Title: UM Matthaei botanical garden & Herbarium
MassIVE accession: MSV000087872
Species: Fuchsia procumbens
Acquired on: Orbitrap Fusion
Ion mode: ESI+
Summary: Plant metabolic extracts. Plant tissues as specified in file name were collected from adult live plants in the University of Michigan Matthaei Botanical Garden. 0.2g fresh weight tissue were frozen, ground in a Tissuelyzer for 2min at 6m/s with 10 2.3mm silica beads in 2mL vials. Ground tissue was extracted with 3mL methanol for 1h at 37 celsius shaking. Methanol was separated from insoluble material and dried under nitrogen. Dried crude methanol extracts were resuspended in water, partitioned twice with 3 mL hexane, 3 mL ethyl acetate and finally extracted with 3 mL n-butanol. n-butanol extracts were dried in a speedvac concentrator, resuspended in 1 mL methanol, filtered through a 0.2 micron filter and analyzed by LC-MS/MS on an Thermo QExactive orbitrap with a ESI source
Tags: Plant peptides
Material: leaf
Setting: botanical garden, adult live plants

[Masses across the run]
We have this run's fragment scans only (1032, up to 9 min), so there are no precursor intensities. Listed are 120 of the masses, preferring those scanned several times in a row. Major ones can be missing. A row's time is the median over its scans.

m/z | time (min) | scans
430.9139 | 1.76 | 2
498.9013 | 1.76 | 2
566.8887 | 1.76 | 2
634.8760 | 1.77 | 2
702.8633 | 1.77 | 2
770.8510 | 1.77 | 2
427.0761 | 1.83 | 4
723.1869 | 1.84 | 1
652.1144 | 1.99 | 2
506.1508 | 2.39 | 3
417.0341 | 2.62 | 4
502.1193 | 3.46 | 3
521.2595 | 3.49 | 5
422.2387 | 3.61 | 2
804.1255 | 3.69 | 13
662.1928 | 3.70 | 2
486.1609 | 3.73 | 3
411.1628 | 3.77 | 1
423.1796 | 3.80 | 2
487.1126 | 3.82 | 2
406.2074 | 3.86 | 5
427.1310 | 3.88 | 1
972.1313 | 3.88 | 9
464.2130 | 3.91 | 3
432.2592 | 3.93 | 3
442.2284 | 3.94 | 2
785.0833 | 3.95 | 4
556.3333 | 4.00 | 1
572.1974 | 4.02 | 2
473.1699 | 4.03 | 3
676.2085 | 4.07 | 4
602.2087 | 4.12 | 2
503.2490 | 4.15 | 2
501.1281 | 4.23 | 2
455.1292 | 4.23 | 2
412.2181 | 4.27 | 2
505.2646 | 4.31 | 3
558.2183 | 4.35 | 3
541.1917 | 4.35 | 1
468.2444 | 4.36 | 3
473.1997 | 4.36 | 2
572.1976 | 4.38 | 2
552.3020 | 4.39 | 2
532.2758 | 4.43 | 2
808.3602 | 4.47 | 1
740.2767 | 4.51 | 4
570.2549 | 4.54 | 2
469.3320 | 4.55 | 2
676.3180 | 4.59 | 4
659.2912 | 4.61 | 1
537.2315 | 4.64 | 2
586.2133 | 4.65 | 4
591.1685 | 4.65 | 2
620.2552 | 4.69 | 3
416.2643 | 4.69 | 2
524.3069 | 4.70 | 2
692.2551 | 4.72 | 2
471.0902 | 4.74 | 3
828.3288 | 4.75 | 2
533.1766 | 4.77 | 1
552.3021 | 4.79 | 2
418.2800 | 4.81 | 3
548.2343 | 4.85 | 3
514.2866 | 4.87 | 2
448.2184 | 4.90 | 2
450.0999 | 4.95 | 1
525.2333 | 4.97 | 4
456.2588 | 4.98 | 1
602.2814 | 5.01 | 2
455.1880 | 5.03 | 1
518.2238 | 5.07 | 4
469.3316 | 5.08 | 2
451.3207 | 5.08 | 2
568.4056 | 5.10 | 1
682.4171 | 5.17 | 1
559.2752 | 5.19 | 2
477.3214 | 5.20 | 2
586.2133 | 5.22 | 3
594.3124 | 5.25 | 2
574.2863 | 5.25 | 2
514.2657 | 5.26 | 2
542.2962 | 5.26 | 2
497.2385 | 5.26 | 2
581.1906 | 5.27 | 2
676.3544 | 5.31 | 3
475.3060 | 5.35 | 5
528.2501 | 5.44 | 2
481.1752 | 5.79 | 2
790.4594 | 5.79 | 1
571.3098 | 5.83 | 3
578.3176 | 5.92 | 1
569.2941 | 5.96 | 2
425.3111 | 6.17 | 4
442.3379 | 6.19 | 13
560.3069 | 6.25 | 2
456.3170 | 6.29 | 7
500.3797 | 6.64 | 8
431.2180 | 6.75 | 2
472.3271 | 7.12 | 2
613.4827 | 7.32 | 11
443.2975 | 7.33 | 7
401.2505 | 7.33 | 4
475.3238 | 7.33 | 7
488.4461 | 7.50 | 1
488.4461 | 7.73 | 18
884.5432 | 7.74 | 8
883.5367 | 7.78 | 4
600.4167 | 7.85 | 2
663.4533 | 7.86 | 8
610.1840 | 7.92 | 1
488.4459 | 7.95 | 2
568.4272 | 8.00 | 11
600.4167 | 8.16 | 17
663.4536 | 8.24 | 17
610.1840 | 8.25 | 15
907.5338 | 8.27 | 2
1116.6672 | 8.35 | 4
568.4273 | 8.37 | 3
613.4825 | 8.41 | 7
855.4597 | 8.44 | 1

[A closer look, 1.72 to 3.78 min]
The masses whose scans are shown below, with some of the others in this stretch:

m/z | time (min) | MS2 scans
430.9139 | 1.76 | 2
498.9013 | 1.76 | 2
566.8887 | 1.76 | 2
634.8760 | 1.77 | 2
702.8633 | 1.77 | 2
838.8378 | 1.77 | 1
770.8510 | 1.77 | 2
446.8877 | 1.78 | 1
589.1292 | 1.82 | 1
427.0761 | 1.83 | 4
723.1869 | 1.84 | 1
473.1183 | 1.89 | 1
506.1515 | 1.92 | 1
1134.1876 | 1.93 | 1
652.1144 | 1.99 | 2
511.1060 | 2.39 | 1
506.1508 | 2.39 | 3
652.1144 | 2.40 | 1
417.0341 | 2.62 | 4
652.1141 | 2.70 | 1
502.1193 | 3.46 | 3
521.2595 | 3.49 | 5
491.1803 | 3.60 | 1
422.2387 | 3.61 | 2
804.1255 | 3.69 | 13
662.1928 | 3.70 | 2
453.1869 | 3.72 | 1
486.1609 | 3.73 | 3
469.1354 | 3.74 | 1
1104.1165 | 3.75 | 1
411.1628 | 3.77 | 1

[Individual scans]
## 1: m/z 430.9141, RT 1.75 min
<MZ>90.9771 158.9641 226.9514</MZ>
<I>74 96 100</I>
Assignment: Reads as salt cluster ion.

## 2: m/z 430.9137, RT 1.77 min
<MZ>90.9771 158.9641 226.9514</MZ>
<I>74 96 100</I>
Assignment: Reads as salt cluster ion.

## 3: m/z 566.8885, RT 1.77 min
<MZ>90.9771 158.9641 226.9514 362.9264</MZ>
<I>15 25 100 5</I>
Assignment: Reads as salt cluster ion.

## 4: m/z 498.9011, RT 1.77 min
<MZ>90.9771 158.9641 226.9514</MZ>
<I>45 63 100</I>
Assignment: Reads as salt cluster ion.

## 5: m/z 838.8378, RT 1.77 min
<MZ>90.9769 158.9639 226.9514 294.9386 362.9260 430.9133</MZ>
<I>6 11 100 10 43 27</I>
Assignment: Reads as salt cluster ion.

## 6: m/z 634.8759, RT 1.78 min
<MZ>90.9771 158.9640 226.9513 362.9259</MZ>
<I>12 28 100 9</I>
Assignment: Reads as salt cluster ion.

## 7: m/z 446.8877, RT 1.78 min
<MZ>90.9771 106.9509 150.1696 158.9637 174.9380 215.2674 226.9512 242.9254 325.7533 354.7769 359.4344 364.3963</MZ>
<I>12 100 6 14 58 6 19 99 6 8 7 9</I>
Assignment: Reads as inorganic or metal-containing ion.

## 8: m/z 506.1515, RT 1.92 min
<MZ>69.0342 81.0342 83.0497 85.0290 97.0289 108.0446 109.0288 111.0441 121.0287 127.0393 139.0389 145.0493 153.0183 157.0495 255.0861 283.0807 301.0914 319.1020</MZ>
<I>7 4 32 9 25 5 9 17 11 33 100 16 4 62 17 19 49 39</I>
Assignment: Likely formula C20H24O14 ([M+NH4]+, ion C20H28NO14+).
Peaks: 319.1020 = C13H19O9+ | 301.0914 = C13H17O8+ | 283.0807 = C13H15O7+ | 255.0861 = C12H15O6+ | 157.0495 = C7H9O4+ | 153.0183 = C7H5O4+ | 145.0493 = C6H9O4+ | 139.0389 = C7H7O3+ | 127.0393 = C6H7O3+ | 121.0287 = C7H5O2+ | 111.0441 = C6H7O2+ | 109.0288 = C6H5O2+ | 97.0289 = C5H5O2+ | 85.0290 = C4H5O2+ | 83.0497 = C5H7O+ | 81.0342 = C5H5O+ | 69.0342 = C4H5O+

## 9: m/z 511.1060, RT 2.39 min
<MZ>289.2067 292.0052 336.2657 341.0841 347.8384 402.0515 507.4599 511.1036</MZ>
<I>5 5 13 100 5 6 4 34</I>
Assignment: Likely formula C20H24O14 ([M+Na]+, ion C20H24NaO14+). Another ion of the same compound would help confirm this.
Peaks: 511.1036 = precursor | 341.0841 = C13H18NaO9+

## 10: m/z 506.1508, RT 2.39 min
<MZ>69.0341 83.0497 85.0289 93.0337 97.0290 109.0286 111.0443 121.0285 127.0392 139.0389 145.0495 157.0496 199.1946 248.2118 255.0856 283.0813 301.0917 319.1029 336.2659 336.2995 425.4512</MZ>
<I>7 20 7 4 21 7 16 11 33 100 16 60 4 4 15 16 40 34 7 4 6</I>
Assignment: Elutes with scan 9, and together they fit one molecule, C20H24O14, as [M+Na]+ there and [M+NH4]+ here. The ion is then C20H28NO14+.
Peaks: 319.1029 = C13H19O9+ | 301.0917 = C13H17O8+ | 283.0813 = C13H15O7+ | 255.0856 = C12H15O6+ | 157.0496 = C7H9O4+ | 145.0495 = C6H9O4+ | 139.0389 = C7H7O3+ | 127.0392 = C6H7O3+ | 121.0285 = C7H5O2+ | 111.0443 = C6H7O2+ | 109.0286 = C6H5O2+ | 97.0290 = C5H5O2+ | 93.0337 = C6H5O+ | 85.0289 = C4H5O2+ | 83.0497 = C5H7O+ | 69.0341 = C4H5O+

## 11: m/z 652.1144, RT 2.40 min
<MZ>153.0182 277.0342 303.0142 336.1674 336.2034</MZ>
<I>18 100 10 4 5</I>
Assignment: Likely formula C27H22O18 ([M+NH4]+, ion C27H26NO18+).
Structure candidates for C27H22O18 [M+NH4]+, most likely first: Strictinin, O=C(OC1OC2COC(=O)c3cc(O)c(O)c(O)c3-c3c(cc(O)c(O)c3O)C(=O)OC2C(O)C1O)c1cc(O)c(O)c(O)c1 0.10 | sanguiin h4, O=C(OC1OC(CO)C(O)C2OC(=O)c3cc(O)c(O)c(O)c3-c3c(cc(O)c(O)c3O)C(=O)OC12)c1cc(O)c(O)c(O)c1 0.05 | O=C(OC1C(O)OC2COC(=O)c3cc(O)c(O)c(O)c3-c3c(cc(O)c(O)c3O)C(=O)OC2C1O)c1cc(O)c(O)c(O)c1 0.04 | Hippomannin A, O=CC(OC(=O)c1cc(O)c(O)c(O)c1)C(O)C1OC(=O)c2cc(O)c(O)c(O)c2-c2c(cc(O)c(O)c2O)C(=O)OCC1O 0.04 | not listed 0.77
Peaks: 277.0342 = C13H9O7+ | 153.0182 = C7H5O4+

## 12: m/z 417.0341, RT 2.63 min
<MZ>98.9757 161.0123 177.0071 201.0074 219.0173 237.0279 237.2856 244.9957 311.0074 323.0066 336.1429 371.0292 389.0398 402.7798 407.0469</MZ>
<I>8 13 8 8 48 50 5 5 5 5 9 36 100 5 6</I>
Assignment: Reads as metal adduct ion.

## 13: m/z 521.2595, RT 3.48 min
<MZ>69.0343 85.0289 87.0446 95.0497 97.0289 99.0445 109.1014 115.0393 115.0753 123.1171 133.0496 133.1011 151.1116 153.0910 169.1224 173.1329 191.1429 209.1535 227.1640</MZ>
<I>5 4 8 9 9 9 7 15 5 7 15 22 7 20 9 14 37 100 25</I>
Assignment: Composition C24H41O12+; not identified further.
Peaks: 227.1640 = C13H23O3+ | 209.1535 = C13H21O2+ | 191.1429 = C13H19O+ | 173.1329 = C13H17+ | 169.1224 = C10H17O2+ | 153.0910 = C9H13O2+ | 151.1116 = C10H15O+ | 133.1011 = C10H13+ | 133.0496 = C5H9O4+ | 123.1171 = C9H15+ | 115.0753 = C6H11O2+ | 115.0393 = C5H7O3+ | 109.1014 = C8H13+ | 99.0445 = C5H7O2+ | 97.0289 = C5H5O2+ | 95.0497 = C6H7O+ | 87.0446 = C4H7O2+ | 85.0289 = C4H5O2+ | 69.0343 = C4H5O+

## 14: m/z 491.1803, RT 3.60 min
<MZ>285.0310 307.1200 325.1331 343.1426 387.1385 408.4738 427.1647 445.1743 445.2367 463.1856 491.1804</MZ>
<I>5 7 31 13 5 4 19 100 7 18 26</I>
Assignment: Losses from the precursor: CO to 463.1856, CH2O2 to 445.1743, CH2O2 + H2O to 427.1647. No formula scored well. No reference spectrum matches.

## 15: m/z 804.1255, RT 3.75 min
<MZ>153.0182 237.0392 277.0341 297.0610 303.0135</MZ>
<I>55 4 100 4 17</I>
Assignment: Tentatively O=C(OC1OC2COC(=O)c3cc(O)c(O)c(O)c3-c3c(cc(O)c(O)c3O)C(=O)OC(C2O)C1OC(=O)c1cc(O)c(O)c(O)c1)c1cc(O)c(O)c(O)c1 or a related isomer (C34H26O22, [M+NH4]+).
Peaks: 297.0610 = C13H13O8+ | 277.0341 = C13H9O7+ | 237.0392 = C11H9O6+ | 153.0182 = C7H5O4+

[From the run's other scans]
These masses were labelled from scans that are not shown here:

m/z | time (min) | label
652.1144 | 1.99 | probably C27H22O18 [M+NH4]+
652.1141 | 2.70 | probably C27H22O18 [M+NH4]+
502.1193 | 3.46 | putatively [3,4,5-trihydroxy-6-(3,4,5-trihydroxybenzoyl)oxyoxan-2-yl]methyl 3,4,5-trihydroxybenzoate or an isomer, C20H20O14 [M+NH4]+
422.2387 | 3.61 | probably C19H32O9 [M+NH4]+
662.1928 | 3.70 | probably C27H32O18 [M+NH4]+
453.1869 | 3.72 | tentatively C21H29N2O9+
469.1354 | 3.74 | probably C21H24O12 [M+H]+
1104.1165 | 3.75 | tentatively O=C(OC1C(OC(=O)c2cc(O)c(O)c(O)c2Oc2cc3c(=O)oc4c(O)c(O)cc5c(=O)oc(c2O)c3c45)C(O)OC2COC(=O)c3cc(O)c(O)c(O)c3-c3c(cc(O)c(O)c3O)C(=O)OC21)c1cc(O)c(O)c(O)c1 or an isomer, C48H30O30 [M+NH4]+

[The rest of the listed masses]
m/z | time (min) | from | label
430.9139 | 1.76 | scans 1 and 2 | probably a salt cluster ion
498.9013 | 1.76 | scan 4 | probably a salt cluster ion
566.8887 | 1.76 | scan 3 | probably a salt cluster ion
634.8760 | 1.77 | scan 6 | probably a salt cluster ion
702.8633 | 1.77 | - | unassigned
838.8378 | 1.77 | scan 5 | probably a salt cluster ion
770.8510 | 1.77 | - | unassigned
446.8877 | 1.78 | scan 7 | probably an inorganic or metal-containing ion
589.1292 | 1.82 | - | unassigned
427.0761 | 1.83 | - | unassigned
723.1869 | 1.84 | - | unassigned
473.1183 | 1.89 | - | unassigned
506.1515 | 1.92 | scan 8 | probably C20H24O14 [M+NH4]+
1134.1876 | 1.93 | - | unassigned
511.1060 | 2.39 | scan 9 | probably C20H24O14 [M+Na]+
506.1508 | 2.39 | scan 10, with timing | probably [M+NH4]+ of the molecule that gives 511.1060 (C20H24O14)
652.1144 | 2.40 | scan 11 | probably C27H22O18 [M+NH4]+
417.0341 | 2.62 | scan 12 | probably a metal adduct ion
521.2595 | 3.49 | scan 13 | C24H41O12+
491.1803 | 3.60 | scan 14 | unassigned
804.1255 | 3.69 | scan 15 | tentatively O=C(OC1OC2COC(=O)c3cc(O)c(O)c(O)c3-c3c(cc(O)c(O)c3O)C(=O)OC(C2O)C1OC(=O)c1cc(O)c(O)c(O)c1)c1cc(O)c(O)c(O)c1 or an isomer, C34H26O22 [M+NH4]+
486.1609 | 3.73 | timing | probably [M+NH4]+ of the molecule that gives 469.1354 (C21H24O12)
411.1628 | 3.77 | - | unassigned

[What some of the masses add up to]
- At 2.39 min, 2 masses probably come from one molecule, C20H24O14: 511.1060 [M+Na]+ and 506.1508 [M+NH4]+.
- At 3.74 min, 2 masses probably come from one molecule, C21H24O12: 469.1354 [M+H]+ and 486.1609 [M+NH4]+.